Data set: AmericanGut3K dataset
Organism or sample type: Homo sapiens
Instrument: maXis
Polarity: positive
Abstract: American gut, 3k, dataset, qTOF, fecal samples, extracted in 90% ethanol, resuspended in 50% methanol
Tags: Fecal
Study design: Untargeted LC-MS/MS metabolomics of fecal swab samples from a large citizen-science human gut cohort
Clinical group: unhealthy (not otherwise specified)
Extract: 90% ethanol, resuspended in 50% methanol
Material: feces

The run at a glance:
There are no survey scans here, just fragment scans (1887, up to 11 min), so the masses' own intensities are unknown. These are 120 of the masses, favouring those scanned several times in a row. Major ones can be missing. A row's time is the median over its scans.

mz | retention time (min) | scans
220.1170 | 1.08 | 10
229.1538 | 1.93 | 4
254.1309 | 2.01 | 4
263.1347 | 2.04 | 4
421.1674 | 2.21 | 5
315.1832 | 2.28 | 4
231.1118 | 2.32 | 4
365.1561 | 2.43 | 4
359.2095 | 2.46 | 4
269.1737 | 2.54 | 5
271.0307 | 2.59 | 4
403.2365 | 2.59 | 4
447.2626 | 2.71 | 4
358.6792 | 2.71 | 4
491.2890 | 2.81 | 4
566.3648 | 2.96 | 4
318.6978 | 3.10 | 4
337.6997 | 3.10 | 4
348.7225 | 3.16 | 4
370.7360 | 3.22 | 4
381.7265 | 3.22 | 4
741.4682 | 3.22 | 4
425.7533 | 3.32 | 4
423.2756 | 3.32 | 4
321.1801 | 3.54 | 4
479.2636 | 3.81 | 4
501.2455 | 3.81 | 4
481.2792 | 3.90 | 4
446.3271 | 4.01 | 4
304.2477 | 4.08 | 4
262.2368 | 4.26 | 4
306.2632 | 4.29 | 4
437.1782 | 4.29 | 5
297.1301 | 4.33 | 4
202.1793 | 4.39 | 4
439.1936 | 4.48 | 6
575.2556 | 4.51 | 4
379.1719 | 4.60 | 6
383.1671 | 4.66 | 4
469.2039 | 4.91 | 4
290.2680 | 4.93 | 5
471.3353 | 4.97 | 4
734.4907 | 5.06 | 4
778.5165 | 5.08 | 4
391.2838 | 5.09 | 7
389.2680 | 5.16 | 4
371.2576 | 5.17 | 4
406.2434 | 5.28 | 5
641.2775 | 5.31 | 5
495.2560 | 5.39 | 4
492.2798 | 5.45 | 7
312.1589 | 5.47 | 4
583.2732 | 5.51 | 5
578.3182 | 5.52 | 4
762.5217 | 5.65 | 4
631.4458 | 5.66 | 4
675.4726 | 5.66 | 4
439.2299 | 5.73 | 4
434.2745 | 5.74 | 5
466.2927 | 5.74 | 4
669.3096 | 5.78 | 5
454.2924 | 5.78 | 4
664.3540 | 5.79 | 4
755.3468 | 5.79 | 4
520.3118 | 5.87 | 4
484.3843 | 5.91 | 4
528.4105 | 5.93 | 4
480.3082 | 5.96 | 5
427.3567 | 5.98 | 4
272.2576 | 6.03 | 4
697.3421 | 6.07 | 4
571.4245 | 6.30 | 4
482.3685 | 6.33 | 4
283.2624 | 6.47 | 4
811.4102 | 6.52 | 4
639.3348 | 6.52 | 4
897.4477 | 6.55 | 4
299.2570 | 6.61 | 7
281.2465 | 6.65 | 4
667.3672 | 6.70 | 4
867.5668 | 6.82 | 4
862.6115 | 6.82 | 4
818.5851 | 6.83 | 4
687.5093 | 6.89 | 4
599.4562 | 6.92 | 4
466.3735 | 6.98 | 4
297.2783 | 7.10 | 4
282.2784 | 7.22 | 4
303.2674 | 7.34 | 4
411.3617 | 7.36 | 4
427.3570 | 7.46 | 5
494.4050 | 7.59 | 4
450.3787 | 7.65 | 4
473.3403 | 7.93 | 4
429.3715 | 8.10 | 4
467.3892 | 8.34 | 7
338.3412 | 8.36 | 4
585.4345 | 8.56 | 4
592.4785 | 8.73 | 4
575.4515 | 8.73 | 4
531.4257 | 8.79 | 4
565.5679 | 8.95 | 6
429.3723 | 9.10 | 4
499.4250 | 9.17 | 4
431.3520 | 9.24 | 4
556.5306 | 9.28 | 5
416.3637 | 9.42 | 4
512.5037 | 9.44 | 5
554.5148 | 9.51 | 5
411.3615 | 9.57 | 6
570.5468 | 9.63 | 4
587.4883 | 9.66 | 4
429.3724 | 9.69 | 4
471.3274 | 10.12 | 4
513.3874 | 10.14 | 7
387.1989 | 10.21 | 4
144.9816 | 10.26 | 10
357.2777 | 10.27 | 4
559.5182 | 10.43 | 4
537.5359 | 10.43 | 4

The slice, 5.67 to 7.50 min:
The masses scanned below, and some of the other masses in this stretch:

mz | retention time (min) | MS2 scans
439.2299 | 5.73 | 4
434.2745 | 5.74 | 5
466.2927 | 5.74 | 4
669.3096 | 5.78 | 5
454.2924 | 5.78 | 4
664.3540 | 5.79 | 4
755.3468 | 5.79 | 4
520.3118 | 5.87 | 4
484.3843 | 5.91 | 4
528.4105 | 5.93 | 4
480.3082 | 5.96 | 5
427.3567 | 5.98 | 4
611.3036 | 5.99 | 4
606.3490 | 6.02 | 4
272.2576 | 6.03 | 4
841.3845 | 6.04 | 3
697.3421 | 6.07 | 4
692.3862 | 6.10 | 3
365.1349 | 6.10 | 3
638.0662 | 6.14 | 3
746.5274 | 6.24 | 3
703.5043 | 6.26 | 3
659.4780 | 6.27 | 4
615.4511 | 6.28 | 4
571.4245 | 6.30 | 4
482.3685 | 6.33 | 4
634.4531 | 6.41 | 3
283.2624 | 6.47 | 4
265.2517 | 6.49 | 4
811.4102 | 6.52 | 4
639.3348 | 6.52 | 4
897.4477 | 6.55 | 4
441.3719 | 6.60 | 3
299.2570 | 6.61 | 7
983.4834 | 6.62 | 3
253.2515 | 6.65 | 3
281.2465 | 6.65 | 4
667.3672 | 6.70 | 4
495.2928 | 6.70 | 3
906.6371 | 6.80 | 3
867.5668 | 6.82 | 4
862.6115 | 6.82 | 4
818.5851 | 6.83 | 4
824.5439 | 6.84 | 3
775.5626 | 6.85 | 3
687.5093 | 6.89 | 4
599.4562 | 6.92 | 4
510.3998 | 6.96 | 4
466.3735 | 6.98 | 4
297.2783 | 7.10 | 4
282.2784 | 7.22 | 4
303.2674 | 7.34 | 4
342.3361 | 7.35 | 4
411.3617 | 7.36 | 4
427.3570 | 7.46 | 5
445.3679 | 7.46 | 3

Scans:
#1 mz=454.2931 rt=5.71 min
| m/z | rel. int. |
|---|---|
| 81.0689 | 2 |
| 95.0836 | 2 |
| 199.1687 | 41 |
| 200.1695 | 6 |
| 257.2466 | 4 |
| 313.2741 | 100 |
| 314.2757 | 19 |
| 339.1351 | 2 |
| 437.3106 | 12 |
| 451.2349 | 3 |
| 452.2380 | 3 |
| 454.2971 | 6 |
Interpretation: LPE 16:0, C21H44NO7P, [M+H]+; lysophosphatidylethanolamine by its class-specific fragments.

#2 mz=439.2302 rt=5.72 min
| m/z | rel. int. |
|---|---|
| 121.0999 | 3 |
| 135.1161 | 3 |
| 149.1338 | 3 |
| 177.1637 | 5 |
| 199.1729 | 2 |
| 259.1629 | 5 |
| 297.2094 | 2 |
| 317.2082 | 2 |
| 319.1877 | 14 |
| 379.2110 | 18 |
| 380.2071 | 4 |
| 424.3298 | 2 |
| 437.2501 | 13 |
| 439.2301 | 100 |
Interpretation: Likely formula C21H36O8 ([M+Na]+, ion C21H36NaO8+). Likely class: Carboxylic acids and derivatives.

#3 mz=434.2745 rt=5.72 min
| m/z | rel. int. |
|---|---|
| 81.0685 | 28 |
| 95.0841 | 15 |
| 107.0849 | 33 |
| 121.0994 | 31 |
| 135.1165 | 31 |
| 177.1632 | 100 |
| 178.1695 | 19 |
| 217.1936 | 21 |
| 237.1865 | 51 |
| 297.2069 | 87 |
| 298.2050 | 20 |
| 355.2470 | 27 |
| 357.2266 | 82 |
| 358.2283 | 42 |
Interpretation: Comes out with scan 2, and together they fit one molecule, C21H36O8, as [M+Na]+ there and [M+NH4]+ here. So this ion is probably C21H40NO8+.
Possible structures for C21H36O8 [M+NH4]+ (probability):
[7-acetyloxy-4,4-bis(3-acetyloxypropyl)heptyl] acetate, CC(=O)OCCCC(CCCOC(C)=O)(CCCOC(C)=O)CCCOC(C)=O: 0.07
[(2S,3S,4R)-2,3,4-triacetyloxytridecyl] acetate, CCCCCCCCCC(OC(C)=O)C(OC(C)=O)C(COC(C)=O)OC(C)=O: 0.05
something else: 0.88

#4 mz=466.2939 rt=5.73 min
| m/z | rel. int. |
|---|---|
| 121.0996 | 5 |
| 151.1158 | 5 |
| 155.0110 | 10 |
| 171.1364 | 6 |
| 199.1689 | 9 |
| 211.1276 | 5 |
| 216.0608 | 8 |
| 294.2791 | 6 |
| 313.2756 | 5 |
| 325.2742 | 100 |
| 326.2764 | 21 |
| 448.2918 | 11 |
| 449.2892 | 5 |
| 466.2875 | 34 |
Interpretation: Lipid: LPE 17:1 (C22H44NO7P, [M+H]+). Double-bond position and branching are not determined.

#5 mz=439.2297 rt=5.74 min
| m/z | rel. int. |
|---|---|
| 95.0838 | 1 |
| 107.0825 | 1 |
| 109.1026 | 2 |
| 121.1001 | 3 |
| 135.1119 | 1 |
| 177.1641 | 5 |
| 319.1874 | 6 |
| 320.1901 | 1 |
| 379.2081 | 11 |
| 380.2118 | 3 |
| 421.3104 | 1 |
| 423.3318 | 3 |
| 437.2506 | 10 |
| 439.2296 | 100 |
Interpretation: Likely formula C21H36O8 ([M+Na]+, ion C21H36NaO8+). Likely class: Carboxylic acids and derivatives.

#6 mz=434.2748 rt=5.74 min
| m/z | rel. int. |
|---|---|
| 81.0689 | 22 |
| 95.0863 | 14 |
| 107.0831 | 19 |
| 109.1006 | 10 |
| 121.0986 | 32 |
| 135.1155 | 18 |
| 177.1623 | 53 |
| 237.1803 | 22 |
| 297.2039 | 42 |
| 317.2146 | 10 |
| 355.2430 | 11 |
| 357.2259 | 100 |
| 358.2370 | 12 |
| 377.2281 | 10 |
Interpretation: Appears at about the same time as scan 2, and the two masses fit one molecule, C21H36O8, as [M+Na]+ there and [M+NH4]+ here. The ion is then C21H40NO8+.
Possible structures for C21H36O8 [M+NH4]+ (probability):
[7-acetyloxy-4,4-bis(3-acetyloxypropyl)heptyl] acetate, CC(=O)OCCCC(CCCOC(C)=O)(CCCOC(C)=O)CCCOC(C)=O: 0.07
[(2S,3S,4R)-2,3,4-triacetyloxytridecyl] acetate, CCCCCCCCCC(OC(C)=O)C(OC(C)=O)C(COC(C)=O)OC(C)=O: 0.05
something else: 0.88

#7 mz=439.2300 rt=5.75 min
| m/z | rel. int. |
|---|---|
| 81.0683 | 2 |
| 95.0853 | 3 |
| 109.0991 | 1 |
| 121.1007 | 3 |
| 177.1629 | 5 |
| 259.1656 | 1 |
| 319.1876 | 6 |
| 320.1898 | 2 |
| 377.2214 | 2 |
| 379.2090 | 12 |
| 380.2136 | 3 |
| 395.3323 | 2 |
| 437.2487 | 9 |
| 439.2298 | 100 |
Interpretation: Likely formula C21H36O8 ([M+Na]+, ion C21H36NaO8+). Likely class: Carboxylic acids and derivatives.

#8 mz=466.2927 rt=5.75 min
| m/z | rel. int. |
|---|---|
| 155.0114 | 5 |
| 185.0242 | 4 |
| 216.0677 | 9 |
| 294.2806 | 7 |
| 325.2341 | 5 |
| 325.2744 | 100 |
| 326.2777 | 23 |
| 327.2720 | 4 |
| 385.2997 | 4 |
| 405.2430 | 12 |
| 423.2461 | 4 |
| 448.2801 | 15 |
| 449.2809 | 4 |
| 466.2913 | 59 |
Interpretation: Lipid: LPE 17:1 (C22H44NO7P, [M+H]+).

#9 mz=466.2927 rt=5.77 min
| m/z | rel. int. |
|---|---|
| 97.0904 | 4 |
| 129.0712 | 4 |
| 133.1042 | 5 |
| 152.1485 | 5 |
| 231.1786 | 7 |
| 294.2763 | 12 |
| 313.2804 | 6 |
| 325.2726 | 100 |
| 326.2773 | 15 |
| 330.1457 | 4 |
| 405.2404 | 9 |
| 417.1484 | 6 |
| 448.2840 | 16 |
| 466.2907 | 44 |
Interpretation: Level 3: LPE 17:1 | C22H44NO7P | [M+H]+.

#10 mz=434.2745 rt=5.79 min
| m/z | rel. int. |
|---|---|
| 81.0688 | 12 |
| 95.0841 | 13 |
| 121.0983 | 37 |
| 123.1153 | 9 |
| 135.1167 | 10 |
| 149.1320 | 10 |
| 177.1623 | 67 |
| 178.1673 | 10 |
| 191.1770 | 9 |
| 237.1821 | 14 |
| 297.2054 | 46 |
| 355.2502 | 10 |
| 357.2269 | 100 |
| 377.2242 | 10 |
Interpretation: Appears at about the same time as scan 2, and together they fit one molecule, C21H36O8, as [M+Na]+ there and [M+NH4]+ here. So this ion is probably C21H40NO8+.
Possible structures for C21H36O8 [M+NH4]+ (probability):
[7-acetyloxy-4,4-bis(3-acetyloxypropyl)heptyl] acetate, CC(=O)OCCCC(CCCOC(C)=O)(CCCOC(C)=O)CCCOC(C)=O: 0.07
[(2S,3S,4R)-2,3,4-triacetyloxytridecyl] acetate, CCCCCCCCCC(OC(C)=O)C(OC(C)=O)C(COC(C)=O)OC(C)=O: 0.05
something else: 0.88

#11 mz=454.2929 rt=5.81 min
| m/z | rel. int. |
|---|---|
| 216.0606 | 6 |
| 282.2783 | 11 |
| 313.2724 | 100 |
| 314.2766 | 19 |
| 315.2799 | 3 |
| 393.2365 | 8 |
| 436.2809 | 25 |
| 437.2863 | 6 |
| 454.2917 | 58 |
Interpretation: lysophosphatidylethanolamine; LPE 16:0; C21H44NO7P; [M+H]+.

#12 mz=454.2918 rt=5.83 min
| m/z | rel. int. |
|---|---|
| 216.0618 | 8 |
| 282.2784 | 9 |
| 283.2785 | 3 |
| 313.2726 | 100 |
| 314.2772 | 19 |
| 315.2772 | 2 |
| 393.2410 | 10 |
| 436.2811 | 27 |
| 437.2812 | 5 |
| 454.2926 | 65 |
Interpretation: Level 3: LPE 16:0 | C21H44NO7P | [M+H]+.

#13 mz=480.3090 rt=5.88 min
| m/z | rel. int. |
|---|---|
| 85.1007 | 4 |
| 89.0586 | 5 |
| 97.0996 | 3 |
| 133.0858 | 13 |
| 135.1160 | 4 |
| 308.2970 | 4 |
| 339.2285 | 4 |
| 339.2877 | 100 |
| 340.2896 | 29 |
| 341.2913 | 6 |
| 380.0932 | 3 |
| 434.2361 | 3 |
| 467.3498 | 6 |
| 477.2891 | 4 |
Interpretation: [M+H]+ of LPE 18:1, C23H46NO7P (rule-based lipid annotation).

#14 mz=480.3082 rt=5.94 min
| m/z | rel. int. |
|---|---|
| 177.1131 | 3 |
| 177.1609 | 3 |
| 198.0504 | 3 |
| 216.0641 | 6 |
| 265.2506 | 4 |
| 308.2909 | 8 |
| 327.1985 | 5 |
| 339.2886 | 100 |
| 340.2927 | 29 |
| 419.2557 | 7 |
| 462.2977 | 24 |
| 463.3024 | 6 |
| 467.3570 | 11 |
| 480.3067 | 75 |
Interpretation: lysophosphatidylethanolamine; LPE 18:1; C23H46NO7P; [M+H]+.

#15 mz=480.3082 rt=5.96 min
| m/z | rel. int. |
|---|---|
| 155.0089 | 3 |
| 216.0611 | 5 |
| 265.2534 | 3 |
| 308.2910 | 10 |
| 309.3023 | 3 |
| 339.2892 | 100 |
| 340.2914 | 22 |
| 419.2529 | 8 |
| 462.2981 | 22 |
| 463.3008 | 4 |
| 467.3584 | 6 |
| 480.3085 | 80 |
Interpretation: lysophosphatidylethanolamine; LPE 18:1; C23H46NO7P; [M+H]+.

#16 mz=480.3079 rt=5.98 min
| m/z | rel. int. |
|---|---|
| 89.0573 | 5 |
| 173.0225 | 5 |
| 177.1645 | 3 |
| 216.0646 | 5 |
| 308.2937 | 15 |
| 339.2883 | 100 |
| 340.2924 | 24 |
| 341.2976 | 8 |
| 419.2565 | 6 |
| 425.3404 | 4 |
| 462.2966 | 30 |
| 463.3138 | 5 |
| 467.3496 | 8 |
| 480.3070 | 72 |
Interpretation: Level 3: LPE 18:1 | C23H46NO7P | [M+H]+.

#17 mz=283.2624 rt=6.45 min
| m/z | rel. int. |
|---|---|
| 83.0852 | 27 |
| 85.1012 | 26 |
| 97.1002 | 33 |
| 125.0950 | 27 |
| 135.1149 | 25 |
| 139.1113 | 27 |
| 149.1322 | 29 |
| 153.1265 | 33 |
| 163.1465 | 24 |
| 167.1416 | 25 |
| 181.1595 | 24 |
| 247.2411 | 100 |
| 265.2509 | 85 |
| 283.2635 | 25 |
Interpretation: Composition C18H35O2+; not identified further.

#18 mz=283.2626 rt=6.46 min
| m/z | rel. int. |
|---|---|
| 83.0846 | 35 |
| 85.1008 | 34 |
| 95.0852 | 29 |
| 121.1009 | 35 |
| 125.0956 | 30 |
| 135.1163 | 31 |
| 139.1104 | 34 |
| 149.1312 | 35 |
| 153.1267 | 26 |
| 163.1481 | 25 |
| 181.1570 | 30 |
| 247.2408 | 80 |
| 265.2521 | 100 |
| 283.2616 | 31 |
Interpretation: Composition C18H35O2+; not identified further.

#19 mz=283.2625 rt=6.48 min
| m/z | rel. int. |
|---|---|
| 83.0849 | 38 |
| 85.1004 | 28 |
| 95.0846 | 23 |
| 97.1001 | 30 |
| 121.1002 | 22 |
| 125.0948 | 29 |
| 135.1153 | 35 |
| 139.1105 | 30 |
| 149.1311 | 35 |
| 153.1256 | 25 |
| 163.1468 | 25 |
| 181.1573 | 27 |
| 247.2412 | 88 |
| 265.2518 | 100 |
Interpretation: Composition C18H35O2+; not identified further.

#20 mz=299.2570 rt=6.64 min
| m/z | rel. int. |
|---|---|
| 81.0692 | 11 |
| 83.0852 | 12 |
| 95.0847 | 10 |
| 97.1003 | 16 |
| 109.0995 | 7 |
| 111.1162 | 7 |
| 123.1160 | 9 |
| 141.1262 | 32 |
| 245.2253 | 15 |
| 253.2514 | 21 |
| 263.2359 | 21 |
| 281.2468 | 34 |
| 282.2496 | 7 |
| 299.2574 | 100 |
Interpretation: Composition C18H35O3+; not identified further. Likely class: Fatty Acyls.

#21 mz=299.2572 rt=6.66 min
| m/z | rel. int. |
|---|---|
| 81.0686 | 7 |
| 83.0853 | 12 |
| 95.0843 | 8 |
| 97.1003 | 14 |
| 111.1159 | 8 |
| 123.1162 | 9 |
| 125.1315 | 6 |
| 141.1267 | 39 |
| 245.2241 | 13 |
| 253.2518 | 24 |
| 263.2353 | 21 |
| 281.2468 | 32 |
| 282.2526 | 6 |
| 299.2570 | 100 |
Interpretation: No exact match. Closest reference: FA 18:2 ([M+H]+ 281.2475), shifted by +18.0106 (+H2O). Ion formula C18H35O3+. Treat the relationship as a lead only.

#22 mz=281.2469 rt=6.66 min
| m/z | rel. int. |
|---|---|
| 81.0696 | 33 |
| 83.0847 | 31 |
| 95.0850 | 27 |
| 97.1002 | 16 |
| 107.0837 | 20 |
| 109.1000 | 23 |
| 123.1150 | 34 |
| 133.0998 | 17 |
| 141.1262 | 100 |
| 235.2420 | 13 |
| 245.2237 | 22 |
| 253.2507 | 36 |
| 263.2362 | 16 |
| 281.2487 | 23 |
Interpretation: Composition C18H33O2+; not identified further.

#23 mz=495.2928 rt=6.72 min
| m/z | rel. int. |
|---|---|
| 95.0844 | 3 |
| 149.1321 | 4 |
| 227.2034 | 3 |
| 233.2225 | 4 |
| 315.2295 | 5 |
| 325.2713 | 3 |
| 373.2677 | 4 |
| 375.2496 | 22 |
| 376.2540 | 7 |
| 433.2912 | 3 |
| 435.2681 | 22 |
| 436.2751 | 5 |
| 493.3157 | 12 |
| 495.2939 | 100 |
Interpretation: Likely formula C25H44O8 ([M+Na]+, ion C25H44NaO8+). Likely class: Carboxylic acids and derivatives.

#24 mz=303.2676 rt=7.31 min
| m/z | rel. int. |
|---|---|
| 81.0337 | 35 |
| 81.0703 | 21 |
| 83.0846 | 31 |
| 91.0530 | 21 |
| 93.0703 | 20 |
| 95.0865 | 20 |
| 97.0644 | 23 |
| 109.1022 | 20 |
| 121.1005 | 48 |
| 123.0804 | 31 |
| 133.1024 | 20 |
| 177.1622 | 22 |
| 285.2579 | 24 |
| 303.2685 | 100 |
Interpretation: Composition C21H35O+; not identified further.
Possible structures for C21H34O [M+H]+ (probability):
2-[(8Z,11Z)-heptadeca-8,11-dienyl]furan, CCCCCC=CCC=CCCCCCCCc1ccco1: 0.11
something else: 0.89

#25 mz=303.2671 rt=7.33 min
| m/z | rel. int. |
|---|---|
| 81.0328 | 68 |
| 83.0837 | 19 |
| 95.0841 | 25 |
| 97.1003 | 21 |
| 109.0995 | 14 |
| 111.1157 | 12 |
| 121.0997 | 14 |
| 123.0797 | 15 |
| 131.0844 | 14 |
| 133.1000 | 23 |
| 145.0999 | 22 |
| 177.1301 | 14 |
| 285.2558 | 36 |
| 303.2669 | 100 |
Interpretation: Composition C21H35O+; not identified further.
Possible structures for C21H34O [M+H]+ (probability):
2-[(8Z,11Z)-heptadeca-8,11-dienyl]furan, CCCCCC=CCC=CCCCCCCCc1ccco1: 0.11
something else: 0.89

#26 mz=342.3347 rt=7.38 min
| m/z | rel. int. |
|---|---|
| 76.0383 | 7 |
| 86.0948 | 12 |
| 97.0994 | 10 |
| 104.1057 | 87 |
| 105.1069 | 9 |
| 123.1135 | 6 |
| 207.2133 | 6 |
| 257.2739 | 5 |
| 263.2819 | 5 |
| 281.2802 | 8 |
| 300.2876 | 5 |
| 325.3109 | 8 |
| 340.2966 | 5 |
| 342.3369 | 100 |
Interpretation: Composition C21H44NO2+; not identified further. This scan alone may not settle the call.

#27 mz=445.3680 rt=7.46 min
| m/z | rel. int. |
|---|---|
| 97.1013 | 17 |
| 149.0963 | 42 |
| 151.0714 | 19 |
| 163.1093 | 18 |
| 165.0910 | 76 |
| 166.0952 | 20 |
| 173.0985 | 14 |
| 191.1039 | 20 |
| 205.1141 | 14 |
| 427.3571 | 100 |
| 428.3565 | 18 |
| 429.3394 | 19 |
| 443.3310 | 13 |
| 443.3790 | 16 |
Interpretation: Composition C29H49O3+; not identified further.

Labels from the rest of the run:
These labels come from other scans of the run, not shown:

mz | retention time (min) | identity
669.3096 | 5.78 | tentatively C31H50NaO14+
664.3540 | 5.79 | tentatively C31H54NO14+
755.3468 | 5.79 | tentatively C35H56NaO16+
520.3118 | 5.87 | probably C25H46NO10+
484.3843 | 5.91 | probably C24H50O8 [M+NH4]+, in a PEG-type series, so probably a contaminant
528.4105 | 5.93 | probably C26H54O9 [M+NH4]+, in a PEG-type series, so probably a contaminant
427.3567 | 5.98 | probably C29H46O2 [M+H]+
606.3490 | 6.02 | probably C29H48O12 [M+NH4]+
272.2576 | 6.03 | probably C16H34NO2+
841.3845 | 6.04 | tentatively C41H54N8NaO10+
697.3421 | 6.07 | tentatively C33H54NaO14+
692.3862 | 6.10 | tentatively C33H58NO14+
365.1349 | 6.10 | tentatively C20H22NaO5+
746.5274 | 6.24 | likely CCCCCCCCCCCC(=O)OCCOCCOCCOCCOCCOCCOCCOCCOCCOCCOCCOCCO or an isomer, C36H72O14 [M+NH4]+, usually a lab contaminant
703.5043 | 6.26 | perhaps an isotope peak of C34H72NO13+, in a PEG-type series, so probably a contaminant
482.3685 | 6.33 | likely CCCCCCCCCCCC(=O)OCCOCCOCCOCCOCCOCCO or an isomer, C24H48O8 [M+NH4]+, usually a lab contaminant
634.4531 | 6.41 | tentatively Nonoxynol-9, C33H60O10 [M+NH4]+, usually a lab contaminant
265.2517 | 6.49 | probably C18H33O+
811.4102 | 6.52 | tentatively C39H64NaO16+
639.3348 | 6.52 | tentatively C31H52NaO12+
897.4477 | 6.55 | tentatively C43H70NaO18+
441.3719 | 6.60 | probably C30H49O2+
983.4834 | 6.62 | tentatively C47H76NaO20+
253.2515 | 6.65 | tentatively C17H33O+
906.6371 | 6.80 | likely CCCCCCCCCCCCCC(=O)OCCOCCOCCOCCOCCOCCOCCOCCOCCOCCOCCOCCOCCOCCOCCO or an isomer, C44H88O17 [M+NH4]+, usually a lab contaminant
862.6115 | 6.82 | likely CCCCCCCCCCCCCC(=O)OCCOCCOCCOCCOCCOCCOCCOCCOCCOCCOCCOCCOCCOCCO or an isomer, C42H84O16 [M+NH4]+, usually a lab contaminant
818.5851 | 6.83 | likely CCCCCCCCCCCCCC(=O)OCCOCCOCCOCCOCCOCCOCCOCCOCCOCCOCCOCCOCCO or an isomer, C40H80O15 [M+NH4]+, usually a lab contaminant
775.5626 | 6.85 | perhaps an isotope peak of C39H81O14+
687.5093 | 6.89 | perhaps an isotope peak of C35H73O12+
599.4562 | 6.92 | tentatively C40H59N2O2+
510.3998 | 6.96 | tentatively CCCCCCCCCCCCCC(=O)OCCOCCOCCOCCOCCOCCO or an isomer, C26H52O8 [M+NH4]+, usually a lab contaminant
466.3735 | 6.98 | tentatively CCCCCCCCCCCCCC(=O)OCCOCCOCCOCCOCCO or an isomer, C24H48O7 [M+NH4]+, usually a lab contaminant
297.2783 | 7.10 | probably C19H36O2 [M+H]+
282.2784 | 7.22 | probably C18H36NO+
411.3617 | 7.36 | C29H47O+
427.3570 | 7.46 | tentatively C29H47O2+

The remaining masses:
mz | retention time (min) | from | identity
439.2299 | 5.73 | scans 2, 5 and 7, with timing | probably [M+Na]+ of the molecule that gives 434.2745 (C21H36O8)
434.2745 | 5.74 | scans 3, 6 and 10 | probably C21H36O8 [M+NH4]+
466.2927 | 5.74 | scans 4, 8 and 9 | LPE 17:1, C22H44NO7P [M+H]+
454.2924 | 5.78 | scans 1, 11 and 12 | LPE 16:0, C21H44NO7P [M+H]+
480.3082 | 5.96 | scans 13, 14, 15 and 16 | LPE 18:1, C23H46NO7P [M+H]+
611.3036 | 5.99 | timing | probably [M+Na]+ of the molecule that gives 606.3490 (C29H48O12)
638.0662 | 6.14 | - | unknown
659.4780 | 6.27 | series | likely an ethoxylated polymer, one of a series with steps of C2H4O
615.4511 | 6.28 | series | likely an ethoxylated polymer, one of a series with steps of C2H4O
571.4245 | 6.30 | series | likely an ethoxylated polymer, one of a series with steps of C2H4O
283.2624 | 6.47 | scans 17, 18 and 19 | C18H35O2+
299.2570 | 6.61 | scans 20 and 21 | C18H35O3+
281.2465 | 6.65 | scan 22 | C18H33O2+
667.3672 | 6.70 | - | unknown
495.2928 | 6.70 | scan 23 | probably C25H44O8 [M+Na]+
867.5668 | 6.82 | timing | probably [M+Na]+ of the molecule that gives 862.6115 (C42H84O16), usually a lab contaminant
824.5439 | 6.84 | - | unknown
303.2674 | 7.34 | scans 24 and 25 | C21H35O+
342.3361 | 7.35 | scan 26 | probably C21H44NO2+
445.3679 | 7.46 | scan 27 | C29H49O3+

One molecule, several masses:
- At 5.74 min, 2 masses probably come from one molecule, C21H36O8: 434.2745 [M+NH4]+ and 439.2299 [M+Na]+.
- At 6.02 min, 2 masses probably come from one molecule, C29H48O12: 606.3490 [M+NH4]+ and 611.3036 [M+Na]+.
- At 6.82 min, 2 masses probably come from one molecule, likely CCCCCCCCCCCCCC(=O)OCCOCCOCCOCCOCCOCCOCCOCCOCCOCCOCCOCCOCCOCCO or an isomer (C42H84O16), usually a lab contaminant: 862.6115 [M+NH4]+ and 867.5668 [M+Na]+.